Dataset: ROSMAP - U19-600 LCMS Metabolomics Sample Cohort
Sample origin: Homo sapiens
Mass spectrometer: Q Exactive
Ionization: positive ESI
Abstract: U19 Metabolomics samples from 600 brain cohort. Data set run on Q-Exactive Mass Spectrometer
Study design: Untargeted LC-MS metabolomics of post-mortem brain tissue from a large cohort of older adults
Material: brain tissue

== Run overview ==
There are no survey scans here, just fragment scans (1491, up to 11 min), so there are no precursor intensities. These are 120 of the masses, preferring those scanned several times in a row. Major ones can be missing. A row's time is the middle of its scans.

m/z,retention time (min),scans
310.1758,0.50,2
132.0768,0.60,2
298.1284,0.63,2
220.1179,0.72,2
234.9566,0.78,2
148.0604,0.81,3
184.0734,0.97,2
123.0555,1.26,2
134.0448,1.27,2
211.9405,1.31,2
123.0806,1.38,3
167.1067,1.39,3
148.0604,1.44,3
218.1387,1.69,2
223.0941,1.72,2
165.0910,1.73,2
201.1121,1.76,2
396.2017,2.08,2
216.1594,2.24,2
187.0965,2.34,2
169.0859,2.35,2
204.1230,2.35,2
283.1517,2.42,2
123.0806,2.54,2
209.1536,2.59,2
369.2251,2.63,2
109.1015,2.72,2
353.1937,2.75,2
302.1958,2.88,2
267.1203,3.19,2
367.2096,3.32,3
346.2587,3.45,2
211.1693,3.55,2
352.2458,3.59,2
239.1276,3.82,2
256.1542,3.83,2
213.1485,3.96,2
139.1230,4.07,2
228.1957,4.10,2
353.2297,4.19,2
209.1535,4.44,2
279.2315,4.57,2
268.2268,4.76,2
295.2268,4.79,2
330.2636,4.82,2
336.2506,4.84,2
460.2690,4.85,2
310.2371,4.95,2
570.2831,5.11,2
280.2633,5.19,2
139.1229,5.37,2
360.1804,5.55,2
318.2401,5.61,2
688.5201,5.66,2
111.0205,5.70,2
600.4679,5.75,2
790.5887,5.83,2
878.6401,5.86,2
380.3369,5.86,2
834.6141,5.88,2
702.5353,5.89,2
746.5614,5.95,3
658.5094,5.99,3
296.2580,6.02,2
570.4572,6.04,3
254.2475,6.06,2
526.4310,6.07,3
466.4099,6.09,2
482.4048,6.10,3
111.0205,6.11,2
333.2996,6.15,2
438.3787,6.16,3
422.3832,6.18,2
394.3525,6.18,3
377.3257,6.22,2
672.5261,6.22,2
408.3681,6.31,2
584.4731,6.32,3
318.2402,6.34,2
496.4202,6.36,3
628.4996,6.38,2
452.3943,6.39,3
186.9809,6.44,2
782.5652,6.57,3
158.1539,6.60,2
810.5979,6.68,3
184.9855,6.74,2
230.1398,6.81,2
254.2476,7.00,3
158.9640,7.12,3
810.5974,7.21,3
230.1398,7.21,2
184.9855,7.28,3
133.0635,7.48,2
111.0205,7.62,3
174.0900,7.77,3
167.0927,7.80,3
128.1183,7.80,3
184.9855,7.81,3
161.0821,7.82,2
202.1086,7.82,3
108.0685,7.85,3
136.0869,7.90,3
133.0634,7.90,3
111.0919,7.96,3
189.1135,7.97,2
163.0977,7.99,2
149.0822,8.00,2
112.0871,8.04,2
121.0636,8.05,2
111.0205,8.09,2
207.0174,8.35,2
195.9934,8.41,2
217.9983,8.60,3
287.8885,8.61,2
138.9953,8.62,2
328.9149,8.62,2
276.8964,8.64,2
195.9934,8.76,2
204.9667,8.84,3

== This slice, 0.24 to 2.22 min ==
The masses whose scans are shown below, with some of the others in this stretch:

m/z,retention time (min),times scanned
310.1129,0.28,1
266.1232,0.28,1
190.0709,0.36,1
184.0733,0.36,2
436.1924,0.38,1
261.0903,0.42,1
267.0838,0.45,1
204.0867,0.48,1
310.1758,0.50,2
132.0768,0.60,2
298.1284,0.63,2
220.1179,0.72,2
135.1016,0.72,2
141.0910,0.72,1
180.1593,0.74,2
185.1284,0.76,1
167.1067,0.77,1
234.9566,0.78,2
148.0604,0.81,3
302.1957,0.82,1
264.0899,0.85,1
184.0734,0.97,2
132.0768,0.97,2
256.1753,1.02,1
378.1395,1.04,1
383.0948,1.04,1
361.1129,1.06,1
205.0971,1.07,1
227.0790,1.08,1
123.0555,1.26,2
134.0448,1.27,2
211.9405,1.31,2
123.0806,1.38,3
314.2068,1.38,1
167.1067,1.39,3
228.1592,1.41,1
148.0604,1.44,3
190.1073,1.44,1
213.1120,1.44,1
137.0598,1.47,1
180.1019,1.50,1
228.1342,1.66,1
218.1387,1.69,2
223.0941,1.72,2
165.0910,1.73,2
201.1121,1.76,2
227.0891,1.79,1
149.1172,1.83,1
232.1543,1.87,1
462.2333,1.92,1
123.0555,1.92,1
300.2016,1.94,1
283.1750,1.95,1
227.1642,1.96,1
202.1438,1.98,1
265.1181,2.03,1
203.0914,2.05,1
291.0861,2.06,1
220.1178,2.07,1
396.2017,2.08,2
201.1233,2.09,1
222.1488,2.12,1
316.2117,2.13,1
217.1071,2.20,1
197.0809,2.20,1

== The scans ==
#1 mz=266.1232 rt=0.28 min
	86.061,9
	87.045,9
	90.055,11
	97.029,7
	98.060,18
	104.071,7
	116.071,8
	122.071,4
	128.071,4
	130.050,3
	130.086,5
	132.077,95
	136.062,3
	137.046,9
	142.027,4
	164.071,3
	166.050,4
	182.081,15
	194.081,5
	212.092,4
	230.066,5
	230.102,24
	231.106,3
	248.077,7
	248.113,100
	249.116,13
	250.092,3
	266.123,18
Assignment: Ion C10H20NO7+, likely [M+H]+ of C10H19NO7; structure open. Estimated probability 0.99.
Fragment ions:
  m/z 86.061 C4H8NO+
  m/z 87.045 C4H7O2+
  m/z 90.055 C3H8NO2+
  m/z 97.029 C5H5O2+
  m/z 98.060 C5H8NO+
  m/z 104.071 C4H10NO2+
  m/z 116.071 C5H10NO2+
  m/z 130.086 C6H12NO2+
  m/z 137.046 C4H9O5+
  m/z 182.081 C9H12NO3+
  m/z 194.081 C10H12NO3+
  m/z 212.092 C10H14NO4+ loss of 3 H2O
  m/z 230.102 C10H16NO5+ loss of 2 H2O
  m/z 248.113 C10H18NO6+ loss of H2O
  m/z 266.123 C10H20NO7+ (precursor)
Structure candidates for C10H19NO7 [M+H]+, most likely first:
  1-[(3-carboxypropyl)amino]-1-deoxy-fructofuranose, O=C(O)CCCNCC1(O)OC(CO)C(O)C1O (13%)
  O=CC(NCCCC(=O)O)C(O)C(O)C(O)CO (in silico) (5%)
  O=C(O)CCCNCC(=O)C(O)C(O)C(O)CO (4%)
  something else (78%)

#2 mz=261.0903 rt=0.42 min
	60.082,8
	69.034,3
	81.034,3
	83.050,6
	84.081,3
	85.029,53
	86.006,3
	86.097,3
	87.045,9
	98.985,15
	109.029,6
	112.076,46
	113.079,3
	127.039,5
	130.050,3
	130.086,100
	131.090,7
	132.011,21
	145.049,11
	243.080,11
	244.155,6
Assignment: Tentative composition C10H17N2O4S+. Estimated probability 0.70.
Fragment ions:
  m/z 60.082 C3H10N+
  m/z 83.050 C5H7O+
  m/z 85.029 C4H5O2+
  m/z 87.045 C4H7O2+
  m/z 109.029 C6H5O2+
  m/z 112.076 C6H10NO+
  m/z 127.039 C6H7O3+
  m/z 130.086 C6H12NO2+
  m/z 132.011 C4H6NO2S+
  m/z 145.049 C6H9O4+
  m/z 243.080 C10H15N2O3S+ loss of H2O

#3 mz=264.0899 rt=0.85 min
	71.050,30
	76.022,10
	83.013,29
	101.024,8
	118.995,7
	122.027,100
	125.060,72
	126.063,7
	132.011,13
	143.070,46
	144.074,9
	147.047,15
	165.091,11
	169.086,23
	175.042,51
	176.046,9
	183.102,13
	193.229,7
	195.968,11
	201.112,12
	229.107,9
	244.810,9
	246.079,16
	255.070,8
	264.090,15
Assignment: Ion C10H18NO5S+, likely [M+H]+ of C10H17NO5S; structure open. Estimated probability 0.97.
Fragment ions:
  m/z 71.050 C4H7O+
  m/z 76.022 C2H6NS+
  m/z 83.013 C4H3O2+
  m/z 101.024 C4H5O3+
  m/z 122.027 C3H8NO2S+
  m/z 125.060 C7H9O2+
  m/z 132.011 C4H6NO2S+
  m/z 143.070 C7H11O3+
  m/z 147.047 C6H11O2S+
  m/z 165.091 C10H13O2+
  m/z 169.086 C9H13O3+ loss of CH5NO2S
  m/z 175.042 C7H11O3S+ loss of C3H7NO2
  m/z 183.102 C10H15O3+ loss of H3NO2S
  m/z 201.112 C10H17O4+ loss of HNOS
  m/z 246.079 C10H16NO4S+ loss of H2O
  m/z 264.090 C10H18NO5S+ (precursor)

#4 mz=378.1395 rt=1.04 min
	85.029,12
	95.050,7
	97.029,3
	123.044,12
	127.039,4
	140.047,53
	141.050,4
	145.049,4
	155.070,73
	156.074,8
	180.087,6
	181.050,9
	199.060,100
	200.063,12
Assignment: Glucosyringic acid, COc1cc(C(=O)O)cc(OC)c1OC1OC(CO)C(O)C(O)C1O or a close isomer (C15H20O10, [M+NH4]+). Estimated probability 0.94.
Fragment ions:
  m/z 85.029 C4H5O2+
  m/z 95.050 C6H7O+
  m/z 123.044 C7H7O2+
  m/z 140.047 C7H8O3+•
  m/z 145.049 C6H9O4+
  m/z 155.070 C8H11O3+
  m/z 180.087 C6H14NO5+
  m/z 181.050 C9H9O4+
  m/z 199.060 C9H11O5+
Structure candidates for C15H20O10 [M+NH4]+, most likely first:
  Glucosyringic acid, COc1cc(C(=O)O)cc(OC)c1OC1OC(CO)C(O)C(O)C1O (40%)
  Benzoic acid + 1O, 2MeO, O-Hex, COc1cc(C(=O)OC2OC(CO)C(O)C(O)C2O)cc(OC)c1O (12%)
  something else (48%)

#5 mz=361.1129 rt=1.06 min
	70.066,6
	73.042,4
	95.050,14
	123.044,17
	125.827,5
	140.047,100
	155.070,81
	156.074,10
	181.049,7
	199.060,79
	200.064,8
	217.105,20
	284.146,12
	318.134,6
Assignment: Elutes with scan 4, and together they fit one molecule, C15H20O10, as [M+NH4]+ there and [M+H]+ here. That would make the ion C15H21O10+.
Fragment ions:
  m/z 95.050 C6H7O+
  m/z 123.044 C7H7O2+
  m/z 140.047 C7H8O3+•
  m/z 155.070 C8H11O3+
  m/z 199.060 C9H11O5+
Structure candidates for C15H20O10 [M+H]+, most likely first:
  Benzoic acid + 1O, 2MeO, O-Hex, COc1cc(C(=O)OC2OC(CO)C(O)C(O)C2O)cc(OC)c1O (29%)
  Glucosyringic acid, COc1cc(C(=O)O)cc(OC)c1OC1OC(CO)C(O)C(O)C1O (13%)
  something else (58%)

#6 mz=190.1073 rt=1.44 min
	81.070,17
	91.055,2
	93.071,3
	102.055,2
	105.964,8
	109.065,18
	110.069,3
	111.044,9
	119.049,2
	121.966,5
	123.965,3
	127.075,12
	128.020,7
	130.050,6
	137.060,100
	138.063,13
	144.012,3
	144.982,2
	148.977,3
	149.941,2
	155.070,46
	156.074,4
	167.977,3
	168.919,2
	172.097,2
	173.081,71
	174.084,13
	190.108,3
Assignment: Composition C8H16NO4+; not identified further. Estimated probability 1.00.
Fragment ions:
  m/z 81.070 C6H9+
  m/z 109.065 C7H9O+
  m/z 111.044 C6H7O2+
  m/z 127.075 C7H11O2+ loss of CH5NO2
  m/z 137.060 C8H9O2+ loss of 2 H2O + NH3
  m/z 155.070 C8H11O3+ loss of H2O + NH3
  m/z 173.081 C8H13O4+ loss of NH3
  m/z 190.108 C8H16NO4+ (precursor)

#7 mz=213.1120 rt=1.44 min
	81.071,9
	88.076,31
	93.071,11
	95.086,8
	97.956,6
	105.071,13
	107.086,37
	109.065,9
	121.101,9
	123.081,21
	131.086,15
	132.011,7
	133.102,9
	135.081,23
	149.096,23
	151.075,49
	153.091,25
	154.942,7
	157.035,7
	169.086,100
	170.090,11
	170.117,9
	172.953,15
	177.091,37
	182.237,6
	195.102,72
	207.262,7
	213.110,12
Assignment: Ion C11H17O4+, likely [M+H]+ of C11H16O4; structure open. Estimated probability 0.94.
Fragment ions:
  m/z 81.071 C6H9+
  m/z 93.071 C7H9+
  m/z 95.086 C7H11+
  m/z 105.071 C8H9+
  m/z 107.086 C8H11+
  m/z 109.065 C7H9O+
  m/z 121.101 C9H13+ loss of C2H4O4
  m/z 123.081 C8H11O+ loss of C3H6O3
  m/z 131.086 C10H11+
  m/z 133.102 C10H13+ loss of CH4O4
  m/z 135.081 C9H11O+ loss of C2H6O3
  m/z 149.096 C10H13O+ loss of CH2O2 + H2O
  m/z 151.075 C9H11O2+ loss of C2H6O2
  m/z 153.091 C9H13O2+ loss of C2H4O2
  m/z 169.086 C9H13O3+ loss of C2H4O
  m/z 177.091 C11H13O2+ loss of 2 H2O
  m/z 195.102 C11H15O3+ loss of H2O
Structure candidates for C11H16O4 [M+H]+, most likely first:
  Piterrione D, CC(=O)CCC1=C(CC(C)O)C(=O)OC1 (14%)
  6,7-dihydroxy-2-propyl-2,4-octadien-4-olide, CCCC1=CC(=CC(O)C(C)O)OC1=O (4%)
  something else (82%)

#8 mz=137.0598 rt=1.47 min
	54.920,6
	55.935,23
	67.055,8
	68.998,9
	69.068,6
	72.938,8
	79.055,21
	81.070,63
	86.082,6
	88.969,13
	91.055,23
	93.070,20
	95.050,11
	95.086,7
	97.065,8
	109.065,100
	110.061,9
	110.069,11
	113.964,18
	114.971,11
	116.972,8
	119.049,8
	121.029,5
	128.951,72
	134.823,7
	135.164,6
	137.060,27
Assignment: Composition C8H9O2+; not identified further. Estimated probability 1.00.
Fragment ions:
  m/z 67.055 C5H7+ loss of C3H2O2
  m/z 68.998 C3HO2+ loss of C5H8
  m/z 79.055 C6H7+ loss of C2H2O2
  m/z 81.070 C6H9+ loss of C2O2
  m/z 91.055 C7H7+ loss of CH2O2
  m/z 93.070 C7H9+ loss of CO2
  m/z 95.050 C6H7O+ loss of C2H2O
  m/z 109.065 C7H9O+ loss of CO
  m/z 119.049 C8H7O+ loss of H2O
  m/z 121.029 C7H5O2+ loss of CH4
  m/z 137.060 C8H9O2+ (precursor)

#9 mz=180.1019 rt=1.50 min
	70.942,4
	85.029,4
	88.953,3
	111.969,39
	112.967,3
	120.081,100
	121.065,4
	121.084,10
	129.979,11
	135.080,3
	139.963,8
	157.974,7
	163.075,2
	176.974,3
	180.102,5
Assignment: Methyl l-phenylalaninate, COC(=O)C(N)Cc1ccccc1; C10H13NO2, [M+H]+. No standard was run. Estimated probability 0.98.
Fragment ions:
  m/z 85.029 C4H5O2+ loss of C6H9N
  m/z 120.081 C8H10N+ phenylalanine immonium
  m/z 180.102 C10H14NO2+ (precursor)
Structure candidates for C10H13NO2 [M+H]+, most likely first:
  Methyl l-phenylalaninate, COC(=O)C(N)Cc1ccccc1 (98%)
  something else (2%)

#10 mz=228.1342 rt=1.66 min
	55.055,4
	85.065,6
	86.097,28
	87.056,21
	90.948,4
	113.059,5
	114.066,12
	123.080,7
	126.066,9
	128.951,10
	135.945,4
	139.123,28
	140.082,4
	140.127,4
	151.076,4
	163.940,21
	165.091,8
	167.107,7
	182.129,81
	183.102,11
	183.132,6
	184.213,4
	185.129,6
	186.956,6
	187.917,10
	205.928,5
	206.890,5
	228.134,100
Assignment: Ion C10H18N3O3+, likely [M+H]+ of C10H17N3O3; structure open. Estimated probability 0.87. Likely class: Carboxylic acids and derivatives.
Fragment ions:
  m/z 55.055 C4H7+
  m/z 85.065 C5H9O+
  m/z 86.097 C5H12N+
  m/z 87.056 C3H7N2O+
  m/z 114.066 C4H8N3O+
  m/z 123.080 C8H11O+
  m/z 126.066 C5H8N3O+
  m/z 139.123 C8H15N2+ loss of C2H3NO3
  m/z 140.082 C6H10N3O+ loss of C4H8O2
  m/z 151.076 C9H11O2+ loss of CH7N3O
  m/z 182.129 C9H16N3O+ loss of CH2O2
  m/z 185.129 C9H17N2O2+ loss of HNCO
  m/z 228.134 C10H18N3O3+ (precursor)

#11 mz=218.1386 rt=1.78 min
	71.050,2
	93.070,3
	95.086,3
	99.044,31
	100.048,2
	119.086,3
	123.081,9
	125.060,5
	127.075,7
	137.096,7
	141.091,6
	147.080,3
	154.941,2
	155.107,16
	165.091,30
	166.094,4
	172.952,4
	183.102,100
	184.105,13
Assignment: Ion C10H20NO4+, likely [M+NH4]+ of C10H16O4; structure open. Estimated probability 0.99.
Fragment ions:
  m/z 99.044 C5H7O2+
  m/z 123.081 C8H11O+
  m/z 125.060 C7H9O2+
  m/z 127.075 C7H11O2+ loss of C3H9NO2
  m/z 137.096 C9H13O+
  m/z 141.091 C8H13O2+ loss of C2H7NO2
  m/z 155.107 C9H15O2+ loss of CH5NO2
  m/z 165.091 C10H13O2+ loss of 2 H2O + NH3
  m/z 183.102 C10H15O3+ loss of H2O + NH3
Structure candidates for C10H16O4 [M+NH4]+, most likely first:
  6,9-dioxo-decanoic acid, CC(=O)CCC(=O)CCCCC(=O)O (18%)
  something else (82%)

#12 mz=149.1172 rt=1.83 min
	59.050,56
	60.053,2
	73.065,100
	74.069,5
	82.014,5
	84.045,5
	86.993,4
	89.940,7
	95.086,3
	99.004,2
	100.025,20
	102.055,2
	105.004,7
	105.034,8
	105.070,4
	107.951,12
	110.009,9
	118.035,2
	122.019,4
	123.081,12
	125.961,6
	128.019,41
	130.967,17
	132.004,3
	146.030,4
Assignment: Ion C7H17O3+, likely [M+H]+ of C7H16O3; structure open. Estimated probability 0.98.
Fragment ions:
  m/z 59.050 C3H7O+ loss of C4H10O2
  m/z 73.065 C4H9O+ loss of C3H8O2

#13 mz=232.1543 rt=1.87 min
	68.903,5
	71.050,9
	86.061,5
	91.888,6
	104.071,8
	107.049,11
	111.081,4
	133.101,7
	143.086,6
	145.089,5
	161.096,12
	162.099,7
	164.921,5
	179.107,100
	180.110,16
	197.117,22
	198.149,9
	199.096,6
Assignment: Ion C11H22NO4+, likely [M+NH4]+ of C11H18O4; structure open. Estimated probability 0.95.
Fragment ions:
  m/z 71.050 C4H7O+
  m/z 107.049 C7H7O+
  m/z 111.081 C7H11O+
  m/z 133.101 C10H13+
  m/z 143.086 C11H11+
  m/z 161.096 C11H13O+
  m/z 179.107 C11H15O2+ loss of 2 H2O + NH3
  m/z 197.117 C11H17O3+ loss of H2O + NH3

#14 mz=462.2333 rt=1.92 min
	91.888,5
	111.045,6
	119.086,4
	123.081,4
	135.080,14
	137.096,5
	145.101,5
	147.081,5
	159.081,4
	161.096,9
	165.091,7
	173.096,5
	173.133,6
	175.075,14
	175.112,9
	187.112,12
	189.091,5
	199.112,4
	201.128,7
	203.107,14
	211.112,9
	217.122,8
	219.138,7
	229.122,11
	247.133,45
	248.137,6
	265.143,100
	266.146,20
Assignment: Ion C21H36NO10+, likely [M+NH4]+ of C21H32O10; structure open. Estimated probability 0.99. Likely class: Prenol lipids.
Fragment ions:
  m/z 111.045 C6H7O2+
  m/z 119.086 C9H11+
  m/z 123.081 C8H11O+
  m/z 135.080 C9H11O+
  m/z 137.096 C9H13O+
  m/z 145.101 C11H13+
  m/z 147.081 C10H11O+
  m/z 159.081 C11H11O+
  m/z 161.096 C11H13O+
  m/z 165.091 C10H13O2+
  m/z 173.096 C12H13O+
  m/z 173.133 C13H17+
  m/z 175.075 C11H11O2+
  m/z 175.112 C12H15O+
  m/z 187.112 C13H15O+
  m/z 189.091 C12H13O2+
  m/z 199.112 C14H15O+
  m/z 201.128 C14H17O+
  m/z 203.107 C13H15O2+
  m/z 211.112 C15H15O+
  m/z 217.122 C14H17O2+
  m/z 219.138 C14H19O2+
  m/z 229.122 C15H17O2+
  m/z 247.133 C15H19O3+
  m/z 265.143 C15H21O4+
Structure candidates for C21H32O10 [M+NH4]+, most likely first:
  dihydrophaseic acid 4-O-glucoside, CC(C=CC1(O)C2(C)COC1(C)CC(OC1OC(CO)C(O)C(O)C1O)C2)=CC(=O)O (28%)
  CC1C2(OC3OC(CO)C(O)C(O)C3O)CC34CC(=O)OC3(CC(O)C4C)C1(C)CO2 (5%)
  something else (67%)

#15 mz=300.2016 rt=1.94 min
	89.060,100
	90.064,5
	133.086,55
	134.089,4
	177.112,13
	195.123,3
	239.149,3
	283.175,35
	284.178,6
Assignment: Hexaethylene glycol, OCCOCCOCCOCCOCCOCCO; C12H26O7, [M+NH4]+. No standard was run. Estimated probability 0.94. Likely class: Organooxygen compounds.
Fragment ions:
  m/z 89.060 C4H9O2+ (*CCOCCO)
  m/z 133.086 C6H13O3+ (*CCOCCOCCO)
  m/z 283.175 C12H27O7+ loss of NH3
Structure candidates for C12H26O7 [M+NH4]+, most likely first:
  Hexaethylene glycol, OCCOCCOCCOCCOCCOCCO (94%)
  something else (6%)

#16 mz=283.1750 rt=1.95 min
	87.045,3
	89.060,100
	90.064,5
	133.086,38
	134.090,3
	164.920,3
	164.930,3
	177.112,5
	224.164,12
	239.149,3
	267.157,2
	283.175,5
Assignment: Elutes with scan 15, and together they fit one molecule, C12H26O7, as [M+NH4]+ there and [M+H]+ here. [M+H]+ of Hexaethylene glycol (C12H26O7); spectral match. OCCOCCOCCOCCOCCOCCO.
Fragment ions:
  m/z 87.045 C4H7O2+
  m/z 89.060 C4H9O2+ (*CCOCCO)
  m/z 133.086 C6H13O3+ (*CCOCCOCCO)
  m/z 177.112 C8H17O4+ (*CCOCCOCCOCCO)
  m/z 239.149 C10H23O6+ loss of C2H4O
  m/z 283.175 C12H27O7+ (precursor)

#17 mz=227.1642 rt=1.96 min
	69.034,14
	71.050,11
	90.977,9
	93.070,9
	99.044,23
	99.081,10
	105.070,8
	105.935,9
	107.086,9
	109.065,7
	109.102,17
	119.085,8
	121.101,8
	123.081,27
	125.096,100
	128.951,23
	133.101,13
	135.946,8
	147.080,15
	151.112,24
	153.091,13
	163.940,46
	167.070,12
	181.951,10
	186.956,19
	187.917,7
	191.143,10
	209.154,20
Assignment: Ion C13H23O3+, likely [M+H]+ of C13H22O3; structure open. Estimated probability 0.97.
Fragment ions:
  m/z 69.034 C4H5O+
  m/z 71.050 C4H7O+
  m/z 93.070 C7H9+
  m/z 99.044 C5H7O2+
  m/z 99.081 C6H11O+
  m/z 105.070 C8H9+
  m/z 107.086 C8H11+
  m/z 109.065 C7H9O+
  m/z 109.102 C8H13+
  m/z 119.085 C9H11+
  m/z 121.101 C9H13+
  m/z 123.081 C8H11O+
  m/z 125.096 C8H13O+
  m/z 133.101 C10H13+
  m/z 147.080 C10H11O+
  m/z 151.112 C10H15O+ loss of C3H8O2
  m/z 153.091 C9H13O2+ loss of C4H10O
  m/z 191.143 C13H19O+ loss of 2 H2O
  m/z 209.154 C13H21O2+ loss of H2O

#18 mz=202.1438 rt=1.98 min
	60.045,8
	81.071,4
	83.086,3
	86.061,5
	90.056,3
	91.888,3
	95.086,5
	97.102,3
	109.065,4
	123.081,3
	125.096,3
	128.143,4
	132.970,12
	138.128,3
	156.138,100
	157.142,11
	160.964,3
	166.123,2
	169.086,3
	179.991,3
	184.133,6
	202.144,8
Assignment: Composition C10H20NO3+; not identified further. Estimated probability 0.99.
Fragment ions:
  m/z 60.045 C2H6NO+
  m/z 86.061 C4H8NO+
  m/z 95.086 C7H11+
  m/z 109.065 C7H9O+
  m/z 156.138 C9H18NO+ loss of CH2O2
  m/z 184.133 C10H18NO2+ loss of H2O
  m/z 202.144 C10H20NO3+ (precursor)

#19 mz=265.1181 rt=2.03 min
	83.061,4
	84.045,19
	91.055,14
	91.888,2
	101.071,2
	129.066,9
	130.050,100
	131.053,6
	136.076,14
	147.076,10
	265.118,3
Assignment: Neutral formula C13H16N2O4 ([M+H]+); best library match Phenylacetylglutamine, SMILES NC(=O)CCC(NC(=O)Cc1ccccc1)C(=O)O. Stereochemistry is not determined.
Fragment ions:
  m/z 83.061 C4H7N2+
  m/z 84.045 C4H6NO+
  m/z 91.055 C7H7+ benzyl/tropylium
  m/z 101.071 C4H9N2O+
  m/z 129.066 C5H9N2O2+
  m/z 130.050 C5H8NO3+ (*C(CCC(N)=O)C(=O)O)
  m/z 136.076 C8H10NO+ (*NC(=O)Cc1ccccc1)
  m/z 147.076 C5H11N2O3+ (*NC(CCC(N)=O)C(=O)O)
  m/z 265.118 C13H17N2O4+ (precursor)

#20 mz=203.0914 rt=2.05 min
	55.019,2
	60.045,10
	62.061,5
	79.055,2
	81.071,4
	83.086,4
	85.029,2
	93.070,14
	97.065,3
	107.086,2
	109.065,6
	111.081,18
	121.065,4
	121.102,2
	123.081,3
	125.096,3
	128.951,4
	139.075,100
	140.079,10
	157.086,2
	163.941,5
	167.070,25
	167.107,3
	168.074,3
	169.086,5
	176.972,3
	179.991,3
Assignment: Ion C9H15O5+, likely [M+H]+ of C9H14O5; structure open. Estimated probability 0.90.
Fragment ions:
  m/z 93.070 C7H9+
  m/z 109.065 C7H9O+ loss of C2H6O4
  m/z 111.081 C7H11O+ loss of C2H4O4
  m/z 121.065 C8H9O+
  m/z 139.075 C8H11O2+ loss of CH2O2 + H2O
  m/z 167.070 C9H11O3+ loss of 2 H2O

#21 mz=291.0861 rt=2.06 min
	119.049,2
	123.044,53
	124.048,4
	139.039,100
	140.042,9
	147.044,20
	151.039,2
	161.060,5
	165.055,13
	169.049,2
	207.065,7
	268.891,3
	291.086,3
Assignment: Level 2: epicatechin | C15H14O6 | [M+H]+ | Oc1cc(O)c2c(c1)OC(c1ccc(O)c(O)c1)C(O)C2 Could also be 3`,4,4`,5,7-Pentahydroxyflavan (Oc1cc(O)c2c(c1)OC(c1ccc(O)c(O)c1)CC2O).
Fragment ions:
  m/z 119.049 C8H7O+
  m/z 123.044 C7H7O2+
  m/z 139.039 C7H7O3+
  m/z 147.044 C9H7O2+
  m/z 151.039 C8H7O3+
  m/z 161.060 C10H9O2+
  m/z 165.055 C9H9O3+
  m/z 169.049 C8H9O4+
  m/z 207.065 C11H11O4+ loss of C4H4O2
  m/z 291.086 C15H15O6+ (precursor)

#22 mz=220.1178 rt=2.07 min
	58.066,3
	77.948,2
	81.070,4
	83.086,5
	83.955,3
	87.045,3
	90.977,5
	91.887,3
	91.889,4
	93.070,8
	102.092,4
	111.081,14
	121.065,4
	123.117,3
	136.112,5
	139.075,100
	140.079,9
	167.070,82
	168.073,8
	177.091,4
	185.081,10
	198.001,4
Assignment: Appears at about the same time as scan 20, and together they fit one molecule, C9H14O5, as [M+H]+ there and [M+NH4]+ here. So this ion is probably C9H18NO5+.
Fragment ions:
  m/z 83.086 C6H11+
  m/z 93.070 C7H9+
  m/z 111.081 C7H11O+
  m/z 139.075 C8H11O2+
  m/z 167.070 C9H11O3+ loss of 2 H2O + NH3
  m/z 185.081 C9H13O4+ loss of H2O + NH3
Structure candidates for C9H14O5 [M+NH4]+, most likely first:
  4-oxononanedioic acid, O=C(O)CCCCC(=O)CCC(=O)O (11%)
  5-oxononanedioic acid, O=C(O)CCCC(=O)CCCC(=O)O (5%)
  something else (84%)

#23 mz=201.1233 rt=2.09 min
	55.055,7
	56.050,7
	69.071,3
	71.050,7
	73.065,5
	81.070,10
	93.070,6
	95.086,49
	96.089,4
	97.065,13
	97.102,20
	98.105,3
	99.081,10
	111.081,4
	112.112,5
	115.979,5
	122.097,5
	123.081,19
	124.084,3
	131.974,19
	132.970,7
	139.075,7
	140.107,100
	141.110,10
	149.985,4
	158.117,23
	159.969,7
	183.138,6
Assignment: Composition C9H17N2O3+; not identified further. Estimated probability 1.00.
Fragment ions:
  m/z 55.055 C4H7+
  m/z 56.050 C3H6N+
  m/z 71.050 C4H7O+
  m/z 73.065 C4H9O+
  m/z 81.070 C6H9+
  m/z 93.070 C7H9+
  m/z 95.086 C7H11+
  m/z 97.065 C6H9O+
  m/z 97.102 C7H13+
  m/z 99.081 C6H11O+
  m/z 112.112 C7H14N+ loss of C2H3NO3
  m/z 122.097 C8H12N+ loss of CH5NO3
  m/z 123.081 C8H11O+ loss of CH6N2O2
  m/z 139.075 C8H11O2+ loss of CH6N2O
  m/z 140.107 C8H14NO+ loss of CH3NO2
  m/z 158.117 C8H16NO2+ loss of HNCO

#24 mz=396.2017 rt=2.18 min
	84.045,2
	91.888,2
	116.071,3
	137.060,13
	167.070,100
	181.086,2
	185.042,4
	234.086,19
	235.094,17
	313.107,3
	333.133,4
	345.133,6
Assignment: Ion C20H30NO7+, likely [M+NH4]+ of C20H26O7; structure open. Estimated probability 0.95.
Fragment ions:
  m/z 137.060 C8H9O2+
  m/z 167.070 C9H11O3+
Structure candidates for C20H26O7 [M+NH4]+, most likely first:
  4,7,9,9'-Tetrahydroxy-3,3'-dimethoxy-8-O-4'-neolignan, COc1cc(C(O)C(CO)Oc2ccc(CCCO)cc2OC)ccc1O (8%)
  CCOC(c1ccc(O)c(OC)c1)C(CO)c1cc(OC)c(O)c(OC)c1 (3%)
  COc1cc(C(OC)C(CO)Oc2ccc(C(C)O)cc2OC)ccc1O (in silico) (3%)
  something else (86%)

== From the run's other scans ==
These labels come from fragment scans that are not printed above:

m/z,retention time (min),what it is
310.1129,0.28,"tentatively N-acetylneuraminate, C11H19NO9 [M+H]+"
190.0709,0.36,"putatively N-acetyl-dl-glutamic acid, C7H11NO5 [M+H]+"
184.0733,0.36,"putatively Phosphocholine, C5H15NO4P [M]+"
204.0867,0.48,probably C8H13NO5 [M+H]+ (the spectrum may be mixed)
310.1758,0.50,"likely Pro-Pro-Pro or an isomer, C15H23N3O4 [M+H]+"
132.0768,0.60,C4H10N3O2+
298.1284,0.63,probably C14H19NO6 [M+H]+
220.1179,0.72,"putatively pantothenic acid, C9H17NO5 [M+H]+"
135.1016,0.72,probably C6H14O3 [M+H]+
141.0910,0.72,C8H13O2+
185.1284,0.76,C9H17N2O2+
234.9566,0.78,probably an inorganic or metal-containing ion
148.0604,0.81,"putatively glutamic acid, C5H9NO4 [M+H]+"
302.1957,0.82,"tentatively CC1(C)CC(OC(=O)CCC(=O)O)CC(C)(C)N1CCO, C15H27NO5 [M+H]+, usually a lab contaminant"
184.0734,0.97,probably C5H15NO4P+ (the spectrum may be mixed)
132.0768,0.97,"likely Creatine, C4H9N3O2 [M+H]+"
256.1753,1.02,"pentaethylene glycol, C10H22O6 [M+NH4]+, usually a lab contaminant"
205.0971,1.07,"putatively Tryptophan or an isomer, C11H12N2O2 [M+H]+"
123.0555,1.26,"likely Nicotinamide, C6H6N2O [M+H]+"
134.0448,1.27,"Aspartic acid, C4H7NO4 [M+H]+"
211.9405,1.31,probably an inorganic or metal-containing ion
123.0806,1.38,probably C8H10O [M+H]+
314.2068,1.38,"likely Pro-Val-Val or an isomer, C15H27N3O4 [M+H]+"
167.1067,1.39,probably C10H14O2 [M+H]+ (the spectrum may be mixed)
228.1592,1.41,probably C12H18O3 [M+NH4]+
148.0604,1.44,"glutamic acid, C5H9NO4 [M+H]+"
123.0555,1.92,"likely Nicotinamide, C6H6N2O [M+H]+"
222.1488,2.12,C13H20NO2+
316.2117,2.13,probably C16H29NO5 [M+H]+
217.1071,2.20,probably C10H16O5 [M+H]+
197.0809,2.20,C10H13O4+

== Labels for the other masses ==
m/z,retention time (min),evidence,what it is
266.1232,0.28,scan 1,probably C10H19NO7 [M+H]+
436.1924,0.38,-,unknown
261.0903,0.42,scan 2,tentatively C10H17N2O4S+
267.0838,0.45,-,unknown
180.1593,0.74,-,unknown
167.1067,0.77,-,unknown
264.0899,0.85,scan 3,probably C10H17NO5S [M+H]+
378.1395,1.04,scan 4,"Glucosyringic acid or an isomer, C15H20O10 [M+NH4]+"
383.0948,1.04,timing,probably [M+Na]+ of the molecule that gives 378.1395 (Glucosyringic acid or an isomer)
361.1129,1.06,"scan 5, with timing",probably [M+H]+ of the molecule that gives 378.1395 (Glucosyringic acid or an isomer)
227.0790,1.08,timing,probably [M+Na]+ of the molecule that gives 205.0971 (putatively Tryptophan or an isomer)
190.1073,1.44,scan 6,C8H16NO4+
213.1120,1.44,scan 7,probably C11H16O4 [M+H]+
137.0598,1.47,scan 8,C8H9O2+
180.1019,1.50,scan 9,"Methyl l-phenylalaninate, C10H13NO2 [M+H]+"
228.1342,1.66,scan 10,probably C10H17N3O3 [M+H]+
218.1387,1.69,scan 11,probably C10H16O4 [M+NH4]+
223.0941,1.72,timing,probably [M+Na]+ of the molecule that gives 218.1387 (C10H16O4)
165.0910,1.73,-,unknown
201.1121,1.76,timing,probably [M+H]+ of the molecule that gives 218.1387 (C10H16O4)
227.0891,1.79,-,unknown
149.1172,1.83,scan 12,probably C7H16O3 [M+H]+
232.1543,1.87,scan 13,probably C11H18O4 [M+NH4]+
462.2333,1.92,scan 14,probably C21H32O10 [M+NH4]+
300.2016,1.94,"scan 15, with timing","probably [M+NH4]+ of the molecule that gives 283.1750 (putatively Hexaethylene glycol), usually a lab contaminant"
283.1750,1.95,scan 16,"putatively Hexaethylene glycol, C12H26O7 [M+H]+, usually a lab contaminant"
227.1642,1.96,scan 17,probably C13H22O3 [M+H]+
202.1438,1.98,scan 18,C10H20NO3+
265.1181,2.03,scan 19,"putatively Phenylacetylglutamine, C13H16N2O4 [M+H]+"
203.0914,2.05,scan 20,probably C9H14O5 [M+H]+
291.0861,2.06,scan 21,"putatively epicatechin or an isomer, C15H14O6 [M+H]+"
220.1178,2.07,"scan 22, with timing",probably [M+NH4]+ of the molecule that gives 203.0914 (C9H14O5)
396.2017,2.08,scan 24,probably C20H26O7 [M+NH4]+
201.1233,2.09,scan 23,C9H17N2O3+

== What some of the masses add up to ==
- At 1.04 min, 3 masses probably come from one molecule, Glucosyringic acid or an isomer (C15H20O10): 378.1395 [M+NH4]+, 361.1129 [M+H]+ and 383.0948 [M+Na]+.
- At 1.07 min, 2 masses probably come from one molecule, putatively Tryptophan or an isomer (C11H12N2O2): 205.0971 [M+H]+ and 227.0790 [M+Na]+.
- At 1.69 min, 3 masses probably come from one molecule, C10H16O4: 218.1387 [M+NH4]+, 201.1121 [M+H]+ and 223.0941 [M+Na]+.
- At 1.95 min, 2 masses probably come from one molecule, putatively Hexaethylene glycol (C12H26O7), usually a lab contaminant: 283.1750 [M+H]+ and 300.2016 [M+NH4]+.
- At 2.05 min, 2 masses probably come from one molecule, C9H14O5: 203.0914 [M+H]+ and 220.1178 [M+NH4]+.